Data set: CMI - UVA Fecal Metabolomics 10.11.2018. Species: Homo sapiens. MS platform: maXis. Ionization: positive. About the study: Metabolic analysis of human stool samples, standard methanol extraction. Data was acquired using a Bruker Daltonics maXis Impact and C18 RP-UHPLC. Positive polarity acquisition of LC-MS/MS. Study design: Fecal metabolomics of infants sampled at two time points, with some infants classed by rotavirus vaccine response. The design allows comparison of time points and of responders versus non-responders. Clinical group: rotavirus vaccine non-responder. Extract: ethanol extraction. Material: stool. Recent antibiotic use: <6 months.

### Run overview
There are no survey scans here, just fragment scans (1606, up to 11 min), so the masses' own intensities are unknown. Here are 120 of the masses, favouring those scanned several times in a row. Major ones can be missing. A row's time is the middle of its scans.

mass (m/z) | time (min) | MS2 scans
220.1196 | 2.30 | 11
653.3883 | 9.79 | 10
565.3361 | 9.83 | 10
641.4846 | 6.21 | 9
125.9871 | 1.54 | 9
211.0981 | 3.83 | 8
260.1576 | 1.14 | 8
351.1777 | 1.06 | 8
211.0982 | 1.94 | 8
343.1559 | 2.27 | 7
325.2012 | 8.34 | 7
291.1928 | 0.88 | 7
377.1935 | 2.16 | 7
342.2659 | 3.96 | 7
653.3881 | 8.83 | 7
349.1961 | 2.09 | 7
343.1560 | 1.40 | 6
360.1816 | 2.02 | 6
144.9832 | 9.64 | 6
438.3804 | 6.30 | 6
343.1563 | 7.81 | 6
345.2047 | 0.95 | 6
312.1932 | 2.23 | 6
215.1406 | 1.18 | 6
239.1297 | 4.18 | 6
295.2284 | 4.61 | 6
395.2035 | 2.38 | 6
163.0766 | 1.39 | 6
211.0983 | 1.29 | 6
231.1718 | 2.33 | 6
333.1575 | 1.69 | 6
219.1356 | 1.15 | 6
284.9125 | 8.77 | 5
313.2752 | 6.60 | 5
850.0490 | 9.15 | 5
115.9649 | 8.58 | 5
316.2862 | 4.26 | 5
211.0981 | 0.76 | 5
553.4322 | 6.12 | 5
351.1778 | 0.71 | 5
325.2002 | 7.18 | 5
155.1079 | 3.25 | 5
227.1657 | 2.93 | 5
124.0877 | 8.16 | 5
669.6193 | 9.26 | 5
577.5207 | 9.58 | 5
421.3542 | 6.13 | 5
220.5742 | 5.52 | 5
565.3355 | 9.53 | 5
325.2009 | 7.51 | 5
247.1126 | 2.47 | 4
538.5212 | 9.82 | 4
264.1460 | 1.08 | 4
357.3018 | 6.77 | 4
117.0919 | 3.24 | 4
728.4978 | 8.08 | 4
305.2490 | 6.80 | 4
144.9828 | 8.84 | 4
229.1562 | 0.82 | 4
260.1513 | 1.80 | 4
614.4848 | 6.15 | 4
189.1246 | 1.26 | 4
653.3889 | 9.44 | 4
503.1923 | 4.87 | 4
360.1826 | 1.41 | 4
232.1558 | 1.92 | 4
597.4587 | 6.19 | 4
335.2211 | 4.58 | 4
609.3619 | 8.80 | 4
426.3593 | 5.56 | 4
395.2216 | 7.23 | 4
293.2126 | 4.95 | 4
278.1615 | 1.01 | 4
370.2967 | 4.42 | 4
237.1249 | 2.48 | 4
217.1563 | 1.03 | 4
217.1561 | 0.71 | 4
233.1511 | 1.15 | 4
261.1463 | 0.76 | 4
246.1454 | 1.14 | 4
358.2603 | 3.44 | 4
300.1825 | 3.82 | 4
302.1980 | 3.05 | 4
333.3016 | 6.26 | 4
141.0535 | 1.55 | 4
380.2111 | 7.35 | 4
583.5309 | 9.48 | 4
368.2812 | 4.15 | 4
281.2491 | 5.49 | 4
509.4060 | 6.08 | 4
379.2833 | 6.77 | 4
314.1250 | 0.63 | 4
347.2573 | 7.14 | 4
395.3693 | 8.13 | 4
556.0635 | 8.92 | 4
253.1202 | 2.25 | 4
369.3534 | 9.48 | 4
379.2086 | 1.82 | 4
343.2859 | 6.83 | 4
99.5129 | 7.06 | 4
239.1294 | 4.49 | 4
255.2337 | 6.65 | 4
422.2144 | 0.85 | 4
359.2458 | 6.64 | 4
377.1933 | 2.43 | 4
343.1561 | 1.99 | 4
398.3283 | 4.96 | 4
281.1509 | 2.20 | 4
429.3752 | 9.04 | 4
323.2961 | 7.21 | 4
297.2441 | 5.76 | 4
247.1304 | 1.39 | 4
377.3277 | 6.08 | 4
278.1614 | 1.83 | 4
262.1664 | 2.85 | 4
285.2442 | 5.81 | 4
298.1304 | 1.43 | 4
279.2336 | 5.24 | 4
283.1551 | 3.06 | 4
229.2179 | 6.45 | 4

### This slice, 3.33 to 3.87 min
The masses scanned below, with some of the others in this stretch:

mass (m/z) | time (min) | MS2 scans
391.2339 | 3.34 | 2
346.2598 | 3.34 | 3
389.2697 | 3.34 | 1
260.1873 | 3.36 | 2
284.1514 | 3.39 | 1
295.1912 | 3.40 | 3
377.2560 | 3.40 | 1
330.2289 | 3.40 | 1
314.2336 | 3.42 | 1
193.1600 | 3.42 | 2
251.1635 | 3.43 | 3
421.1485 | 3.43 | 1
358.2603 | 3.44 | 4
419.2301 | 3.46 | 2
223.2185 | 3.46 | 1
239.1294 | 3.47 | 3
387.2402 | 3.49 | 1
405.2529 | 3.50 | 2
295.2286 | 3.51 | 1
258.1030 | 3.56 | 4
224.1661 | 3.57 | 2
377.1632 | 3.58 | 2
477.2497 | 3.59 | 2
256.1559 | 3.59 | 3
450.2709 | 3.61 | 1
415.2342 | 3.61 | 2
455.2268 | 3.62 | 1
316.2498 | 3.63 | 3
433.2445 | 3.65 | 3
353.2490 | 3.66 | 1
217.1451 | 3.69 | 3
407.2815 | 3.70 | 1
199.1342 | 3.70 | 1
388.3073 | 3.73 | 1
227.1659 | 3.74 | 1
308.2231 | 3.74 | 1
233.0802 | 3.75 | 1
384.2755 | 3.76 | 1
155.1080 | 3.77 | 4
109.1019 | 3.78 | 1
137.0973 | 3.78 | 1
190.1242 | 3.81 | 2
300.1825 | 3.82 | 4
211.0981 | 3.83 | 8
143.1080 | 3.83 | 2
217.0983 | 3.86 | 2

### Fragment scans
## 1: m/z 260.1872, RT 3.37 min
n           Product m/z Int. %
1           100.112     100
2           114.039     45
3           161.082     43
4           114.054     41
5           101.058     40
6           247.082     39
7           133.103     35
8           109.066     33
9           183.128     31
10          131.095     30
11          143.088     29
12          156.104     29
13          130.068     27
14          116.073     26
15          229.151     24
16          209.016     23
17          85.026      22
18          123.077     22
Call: Best ion formula, uncertain: C13H26NO4+. This spectrum alone may not be enough to confirm it. Much of the strong signal is not assigned to this ion.

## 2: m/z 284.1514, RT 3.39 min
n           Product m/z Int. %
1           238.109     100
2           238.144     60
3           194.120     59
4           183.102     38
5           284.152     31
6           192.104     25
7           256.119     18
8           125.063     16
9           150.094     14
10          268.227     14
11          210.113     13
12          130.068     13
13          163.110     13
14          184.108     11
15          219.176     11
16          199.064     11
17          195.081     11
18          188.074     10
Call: Losses from the precursor: C2H4 to 256.119, C2H6O to 238.109.

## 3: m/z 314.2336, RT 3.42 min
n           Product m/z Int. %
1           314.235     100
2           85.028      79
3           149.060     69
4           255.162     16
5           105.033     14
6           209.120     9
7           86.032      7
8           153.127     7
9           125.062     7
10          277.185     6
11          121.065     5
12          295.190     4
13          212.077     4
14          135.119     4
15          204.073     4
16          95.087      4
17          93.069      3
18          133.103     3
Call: [M+H]+ of CAR 10:1, C17H31NO4 (rule-based lipid annotation).
Fragment ions: 85.028: C4H5O2+; 105.033: C7H5O+; 121.065: C8H9O+; 135.119: C10H15+; 149.060: C9H9O2+; 153.127: C10H17O+; 314.235: precursor

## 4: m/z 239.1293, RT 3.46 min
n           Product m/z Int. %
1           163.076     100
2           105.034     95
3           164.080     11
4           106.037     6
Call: Likely formula C13H18O4 ([M+H]+, ion C13H19O4+). Likely class: Benzene and substituted derivatives.
Fragment ions: 105.034: C7H5O+; 163.076: C10H11O2+

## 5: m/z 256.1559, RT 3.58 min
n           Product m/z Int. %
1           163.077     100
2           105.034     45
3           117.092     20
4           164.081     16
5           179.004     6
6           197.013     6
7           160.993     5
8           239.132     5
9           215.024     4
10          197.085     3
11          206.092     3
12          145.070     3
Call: Likely formula C13H18O4 ([M+NH4]+, ion C13H22NO4+). Likely class: Benzene and substituted derivatives.
Fragment ions: 105.034: C7H5O+; 117.092: C6H13O2+; 163.077: C10H11O2+
Structure candidates for C13H18O4 [M+NH4]+, most likely first: 1-(2-hydroxypropoxy)propan-2-yl benzoate, CC(O)COCC(C)OC(=O)c1ccccc1 (28%); 1-(1-hydroxypropan-2-yloxy)propan-2-yl benzoate, CC(CO)OCC(C)OC(=O)c1ccccc1 (9%); 2-(2-hydroxypropoxy)propyl benzoate, CC(O)COC(C)COC(=O)c1ccccc1 (7%); 2-(1-hydroxypropan-2-yloxy)propyl benzoate, CC(CO)OC(C)COC(=O)c1ccccc1 (3%); none of these (53%)

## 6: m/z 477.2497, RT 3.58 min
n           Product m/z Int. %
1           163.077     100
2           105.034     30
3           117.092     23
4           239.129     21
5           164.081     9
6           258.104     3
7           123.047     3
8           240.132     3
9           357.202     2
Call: Comes out with scan 5, and together they fit one molecule, C13H18O4, as [M+NH4]+ there and [2M+H]+ here. That would make the ion C26H37O8+.
Fragment ions: 105.034: C7H5O+; 117.092: C6H13O2+; 163.077: C10H11O2+; 239.129: C13H19O4+

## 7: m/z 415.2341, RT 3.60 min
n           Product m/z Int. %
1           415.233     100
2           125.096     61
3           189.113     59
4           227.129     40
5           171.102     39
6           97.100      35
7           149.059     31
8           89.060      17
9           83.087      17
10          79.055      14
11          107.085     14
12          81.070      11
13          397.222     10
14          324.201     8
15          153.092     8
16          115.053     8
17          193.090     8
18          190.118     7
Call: Ion formula C21H35O8+; adduct and structure open.
Fragment ions: 79.055: C6H7+; 81.070: C6H9+; 83.087: C6H11+; 89.060: C4H9O2+; 107.085: C8H11+; 125.096: C8H13O+; 153.092: C9H13O2+; 171.102: C9H15O3+; 189.113: C9H17O4+; 227.129: C12H19O4+; 397.222: C21H33O7+; 415.233: precursor

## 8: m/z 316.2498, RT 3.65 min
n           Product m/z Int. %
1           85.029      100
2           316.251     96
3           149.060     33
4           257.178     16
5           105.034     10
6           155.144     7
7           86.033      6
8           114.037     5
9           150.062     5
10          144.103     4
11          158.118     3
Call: CAR 10:0, C17H33NO4, [M+H]+; acylcarnitine by its class-specific fragments.
Fragment ions: 85.029: C4H5O2+; 105.034: C7H5O+; 144.103: C7H14NO2+; 149.060: C9H9O2+; 155.144: C10H19O+; 257.178: C14H25O4+; 316.251: precursor

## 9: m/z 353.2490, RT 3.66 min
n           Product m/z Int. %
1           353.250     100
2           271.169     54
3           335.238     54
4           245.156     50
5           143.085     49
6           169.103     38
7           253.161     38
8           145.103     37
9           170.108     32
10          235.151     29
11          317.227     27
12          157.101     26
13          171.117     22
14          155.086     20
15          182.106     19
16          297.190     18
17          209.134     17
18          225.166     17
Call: Ion formula C24H33O2+; adduct and structure open. Likely class: Steroids and steroid derivatives.
Fragment ions: 145.103: C11H13+; 155.086: C12H11+; 169.103: C13H13+; 171.117: C13H15+; 209.134: C16H17+; 225.166: C17H21+; 235.151: C18H19+; 245.156: C16H21O2+; 253.161: C18H21O+; 317.227: C24H29+; 335.238: C24H31O+; 353.250: precursor

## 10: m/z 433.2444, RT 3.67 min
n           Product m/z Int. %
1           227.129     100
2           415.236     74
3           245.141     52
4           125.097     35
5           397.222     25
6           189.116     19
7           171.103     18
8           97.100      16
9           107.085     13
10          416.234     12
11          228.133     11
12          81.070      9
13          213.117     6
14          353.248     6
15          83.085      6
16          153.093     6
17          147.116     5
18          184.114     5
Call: Best ion formula, uncertain: C21H37O9+.
Fragment ions: 81.070: C6H9+; 125.097: C8H13O+; 171.103: C9H15O3+; 227.129: C12H19O4+; 245.141: C12H21O5+; 415.236: C21H35O8+

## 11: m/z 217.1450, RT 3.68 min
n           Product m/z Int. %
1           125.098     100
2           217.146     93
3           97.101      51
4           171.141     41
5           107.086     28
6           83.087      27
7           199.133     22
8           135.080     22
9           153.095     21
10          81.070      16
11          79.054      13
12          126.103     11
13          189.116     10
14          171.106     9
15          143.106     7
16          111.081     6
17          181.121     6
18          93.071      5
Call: [M+H]+ of C11H20O4; best candidate, uncertain: azelaic acid monoethyl ester, CCOC(=O)CCCCCCCC(=O)O.
Fragment ions: 79.054: C6H7+; 81.070: C6H9+; 83.087: C6H11+; 93.071: C7H9+; 97.101: C7H13+; 107.086: C8H11+; 111.081: C7H11O+; 125.098: C8H13O+; 135.080: C9H11O+; 199.133: C11H19O3+; 217.146: precursor
Structure candidates for C11H20O4 [M+H]+, most likely first: azelaic acid monoethyl ester, CCOC(=O)CCCCCCCC(=O)O (53%); Undecanedioic acid, O=C(O)CCCCCCCCCC(=O)O (3%); none of these (44%)

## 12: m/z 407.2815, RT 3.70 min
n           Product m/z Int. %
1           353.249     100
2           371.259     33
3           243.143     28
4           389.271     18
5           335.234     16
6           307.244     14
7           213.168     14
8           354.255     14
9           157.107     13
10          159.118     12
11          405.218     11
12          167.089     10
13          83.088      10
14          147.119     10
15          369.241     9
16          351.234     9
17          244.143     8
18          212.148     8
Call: Likely formula C24H38O5 ([M+H]+, ion C24H39O5+). A better scan would help confirm this.
Fragment ions: 159.118: C12H15+; 307.244: C23H31+; 353.249: C24H33O2+; 371.259: C24H35O3+; 389.271: C24H37O4+
Structure candidates for C24H38O5 [M+H]+, most likely first: 3-alpha-7-beta-12-keto, CC(CCC(=O)O)C1CCC2C3C(O)CC4CC(O)CCC4(C)C3CC(=O)C12C (19%); 3alpha,12beta-Dihydroxy-11-oxo-5beta-cholan-24-oic Acid, CC(CCC(=O)O)C1CCC2C3CCC4CC(O)CCC4(C)C3C(=O)C(O)C12C (7%); 7-Ketodeoxycholic acid, CC(CCC(=O)O)C1CCC2C3C(=O)CC4CC(O)CCC4(C)C3CC(O)C12C (3%); none of these (71%)

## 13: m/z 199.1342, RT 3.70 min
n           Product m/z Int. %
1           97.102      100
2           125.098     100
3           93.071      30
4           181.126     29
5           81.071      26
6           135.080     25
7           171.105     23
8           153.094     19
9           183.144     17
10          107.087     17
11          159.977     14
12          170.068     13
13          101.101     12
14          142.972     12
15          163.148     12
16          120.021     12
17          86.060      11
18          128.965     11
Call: Appears at about the same time as scan 11, and together they fit one molecule, C11H20O4, as [M+H]+ there and [M+H-H2O]+ here. The ion is then C11H19O3+.
Fragment ions: 81.071: C6H9+; 93.071: C7H9+; 97.102: C7H13+; 107.087: C8H11+; 125.098: C8H13O+
Structure candidates for C11H20O4 [M+H-H2O]+, most likely first: azelaic acid monoethyl ester, CCOC(=O)CCCCCCCC(=O)O (14%); none of these (86%)

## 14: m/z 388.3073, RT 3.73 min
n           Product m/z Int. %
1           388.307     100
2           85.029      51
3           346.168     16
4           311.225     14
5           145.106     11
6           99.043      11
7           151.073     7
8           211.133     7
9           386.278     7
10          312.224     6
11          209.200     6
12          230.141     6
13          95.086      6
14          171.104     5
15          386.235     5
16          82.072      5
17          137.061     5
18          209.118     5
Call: Best ion formula, uncertain: C21H42NO5+.
Fragment ions: 85.029: C4H5O2+; 95.086: C7H11+; 137.061: C8H9O2+; 171.104: C12H13N+•; 209.118: C12H17O3+; 230.141: C11H20NO4+; 311.225: C18H31O4+; 388.307: precursor

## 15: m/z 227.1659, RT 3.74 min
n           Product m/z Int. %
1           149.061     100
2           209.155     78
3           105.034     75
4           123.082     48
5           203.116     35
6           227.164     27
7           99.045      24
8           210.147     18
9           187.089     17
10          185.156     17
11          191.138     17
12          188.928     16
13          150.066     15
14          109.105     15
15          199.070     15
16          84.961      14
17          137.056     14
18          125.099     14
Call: Best ion formula, uncertain: C13H23O3+. Much of the strong signal is not assigned to this ion.

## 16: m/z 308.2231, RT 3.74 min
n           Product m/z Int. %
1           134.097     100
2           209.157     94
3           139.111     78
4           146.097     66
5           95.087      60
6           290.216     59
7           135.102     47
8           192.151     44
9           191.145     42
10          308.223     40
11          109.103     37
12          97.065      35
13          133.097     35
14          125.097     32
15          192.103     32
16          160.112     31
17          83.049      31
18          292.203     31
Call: Likely formula C18H29NO3 ([M+H]+, ion C18H30NO3+).

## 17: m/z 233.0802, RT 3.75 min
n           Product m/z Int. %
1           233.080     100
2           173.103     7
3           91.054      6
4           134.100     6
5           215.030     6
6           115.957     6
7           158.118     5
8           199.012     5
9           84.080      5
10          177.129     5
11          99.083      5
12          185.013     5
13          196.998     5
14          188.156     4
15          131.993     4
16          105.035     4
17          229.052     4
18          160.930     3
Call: Low-mass fragments fit 91.054 C7H7+. Commonly read as 91.054 (benzyl or tropylium), though other structures fit.

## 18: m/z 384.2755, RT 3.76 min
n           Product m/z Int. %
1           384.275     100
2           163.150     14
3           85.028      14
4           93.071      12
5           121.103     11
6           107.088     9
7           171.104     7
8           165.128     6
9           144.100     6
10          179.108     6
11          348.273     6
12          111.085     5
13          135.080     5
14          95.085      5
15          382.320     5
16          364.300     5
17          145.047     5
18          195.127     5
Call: Best ion formula, uncertain: C21H38NO5+.

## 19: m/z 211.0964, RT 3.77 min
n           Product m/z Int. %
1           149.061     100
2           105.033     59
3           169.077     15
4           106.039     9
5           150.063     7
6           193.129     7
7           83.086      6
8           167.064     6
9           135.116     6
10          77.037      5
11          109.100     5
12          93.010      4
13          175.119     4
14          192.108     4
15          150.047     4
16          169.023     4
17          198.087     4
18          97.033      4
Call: Likely formula C11H14O4 ([M+H]+, ion C11H15O4+). A better scan would help confirm this.
Fragment ions: 83.086: C6H11+; 105.033: C7H5O+; 149.061: C9H9O2+
Structure candidates for C11H14O4 [M+H]+, most likely first: 2-(2-Hydroxyethoxy)ethyl benzoate, O=C(OCCOCCO)c1ccccc1 (34%); 2-(methoxymethoxy)ethyl benzoate, COCOCCOC(=O)c1ccccc1 (6%); none of these (60%)

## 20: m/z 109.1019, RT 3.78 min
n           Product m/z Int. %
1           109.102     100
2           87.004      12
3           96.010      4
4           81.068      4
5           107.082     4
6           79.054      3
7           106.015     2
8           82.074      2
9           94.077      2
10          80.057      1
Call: Best ion formula, uncertain: C8H13+.

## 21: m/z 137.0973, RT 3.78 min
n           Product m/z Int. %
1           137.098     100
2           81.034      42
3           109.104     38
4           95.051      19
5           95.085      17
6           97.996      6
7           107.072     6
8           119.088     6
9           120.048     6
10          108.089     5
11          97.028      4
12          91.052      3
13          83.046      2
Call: Ion formula C9H13O+; adduct and structure open. A better scan would help confirm this.

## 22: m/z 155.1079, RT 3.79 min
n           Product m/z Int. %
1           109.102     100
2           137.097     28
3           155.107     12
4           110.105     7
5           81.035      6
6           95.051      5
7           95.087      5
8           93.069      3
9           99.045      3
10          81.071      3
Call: Ion formula C9H15O2+; adduct and structure open.
Fragment ions: 95.087: C7H11+; 109.102: C8H13+; 137.097: C9H13O+; 155.107: precursor

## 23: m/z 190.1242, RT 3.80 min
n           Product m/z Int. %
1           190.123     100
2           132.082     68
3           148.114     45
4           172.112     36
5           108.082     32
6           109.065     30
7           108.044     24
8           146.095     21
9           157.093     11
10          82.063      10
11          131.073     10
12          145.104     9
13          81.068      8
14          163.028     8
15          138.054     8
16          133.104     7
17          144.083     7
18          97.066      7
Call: Likely formula C12H15NO ([M+H]+, ion C12H16NO+).
Fragment ions: 97.066: C6H9O+; 108.044: C6H6NO+; 108.082: C7H10N+; 109.065: C7H9O+; 131.073: C9H9N+•; 132.082: C9H10N+; 144.083: C10H10N+; 172.112: C12H14N+; 190.123: precursor

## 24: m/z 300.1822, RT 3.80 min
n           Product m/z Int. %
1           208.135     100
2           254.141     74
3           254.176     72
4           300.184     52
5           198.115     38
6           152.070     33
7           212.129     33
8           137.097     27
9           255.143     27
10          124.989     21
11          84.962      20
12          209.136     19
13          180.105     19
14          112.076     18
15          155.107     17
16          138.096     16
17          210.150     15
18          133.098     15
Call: Ion formula C15H26NO5+; adduct and structure open.
Fragment ions: 112.076: C6H10NO+; 137.097: C9H13O+; 155.107: C9H15O2+; 198.115: C10H16NO3+; 208.135: C12H18NO2+; 210.150: C12H20NO2+; 212.129: C11H18NO3+; 254.141: C13H20NO4+; 254.176: C14H24NO3+; 300.184: precursor

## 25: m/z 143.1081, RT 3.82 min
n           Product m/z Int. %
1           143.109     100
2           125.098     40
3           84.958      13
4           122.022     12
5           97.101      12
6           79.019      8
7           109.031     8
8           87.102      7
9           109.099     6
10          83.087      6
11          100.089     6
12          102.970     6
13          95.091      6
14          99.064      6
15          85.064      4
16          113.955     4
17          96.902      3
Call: Best ion formula, uncertain: C8H15O2+.

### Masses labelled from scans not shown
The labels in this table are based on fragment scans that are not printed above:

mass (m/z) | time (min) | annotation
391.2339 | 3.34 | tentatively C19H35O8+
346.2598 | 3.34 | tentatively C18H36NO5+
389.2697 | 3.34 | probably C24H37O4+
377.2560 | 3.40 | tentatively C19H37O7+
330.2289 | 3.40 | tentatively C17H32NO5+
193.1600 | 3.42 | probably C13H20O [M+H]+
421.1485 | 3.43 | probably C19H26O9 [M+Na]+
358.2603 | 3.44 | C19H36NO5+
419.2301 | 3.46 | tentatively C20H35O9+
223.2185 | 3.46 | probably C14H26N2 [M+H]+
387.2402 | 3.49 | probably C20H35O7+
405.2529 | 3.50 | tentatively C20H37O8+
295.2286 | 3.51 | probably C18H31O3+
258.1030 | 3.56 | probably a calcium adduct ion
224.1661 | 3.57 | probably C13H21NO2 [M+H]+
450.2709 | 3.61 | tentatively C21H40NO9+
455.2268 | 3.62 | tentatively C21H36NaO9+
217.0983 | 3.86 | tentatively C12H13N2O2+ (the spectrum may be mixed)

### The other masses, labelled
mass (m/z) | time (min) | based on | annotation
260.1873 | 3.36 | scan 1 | tentatively C13H26NO4+ (the spectrum may be mixed)
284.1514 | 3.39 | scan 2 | unassigned
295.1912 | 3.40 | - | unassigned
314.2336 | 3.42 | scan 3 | CAR 10:1, C17H31NO4 [M+H]+
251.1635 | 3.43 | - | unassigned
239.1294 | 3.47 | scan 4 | probably C13H18O4 [M+H]+
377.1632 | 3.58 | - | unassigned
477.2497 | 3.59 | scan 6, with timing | probably [2M+H]+ of the molecule that gives 256.1559 (C13H18O4)
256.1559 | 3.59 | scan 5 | probably C13H18O4 [M+NH4]+
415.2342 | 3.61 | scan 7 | C21H35O8+
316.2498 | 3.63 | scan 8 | CAR 10:0, C17H33NO4 [M+H]+
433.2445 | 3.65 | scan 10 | tentatively C21H37O9+
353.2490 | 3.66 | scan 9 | C24H33O2+
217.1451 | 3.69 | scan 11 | tentatively azelaic acid monoethyl ester, C11H20O4 [M+H]+
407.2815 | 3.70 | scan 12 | probably C24H38O5 [M+H]+
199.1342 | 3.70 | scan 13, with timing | probably [M+H-H2O]+ of the molecule that gives 217.1451 (tentatively azelaic acid monoethyl ester)
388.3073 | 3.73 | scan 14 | tentatively C21H42NO5+
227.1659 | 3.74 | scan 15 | tentatively C13H23O3+ (the spectrum may be mixed)
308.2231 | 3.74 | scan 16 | probably C18H29NO3 [M+H]+
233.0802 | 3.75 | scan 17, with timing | probably [M+Na]+ of the molecule that gives 211.0981 (C11H14O4)
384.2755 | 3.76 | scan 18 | tentatively C21H38NO5+
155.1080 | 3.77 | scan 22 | C9H15O2+
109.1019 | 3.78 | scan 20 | tentatively C8H13+
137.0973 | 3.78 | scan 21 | probably C9H13O+
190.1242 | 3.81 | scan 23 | probably C12H15NO [M+H]+
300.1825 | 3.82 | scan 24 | C15H26NO5+
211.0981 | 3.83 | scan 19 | probably C11H14O4 [M+H]+
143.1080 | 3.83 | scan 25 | tentatively C8H15O2+

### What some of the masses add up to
- At 3.59 min, 2 masses probably come from one molecule, C13H18O4: 256.1559 [M+NH4]+ and 477.2497 [2M+H]+.
- At 3.69 min, 2 masses probably come from one molecule, tentatively azelaic acid monoethyl ester (C11H20O4): 217.1451 [M+H]+ and 199.1342 [M+H-H2O]+.
- At 3.83 min, 2 masses probably come from one molecule, C11H14O4: 211.0981 [M+H]+ and 233.0802 [M+Na]+.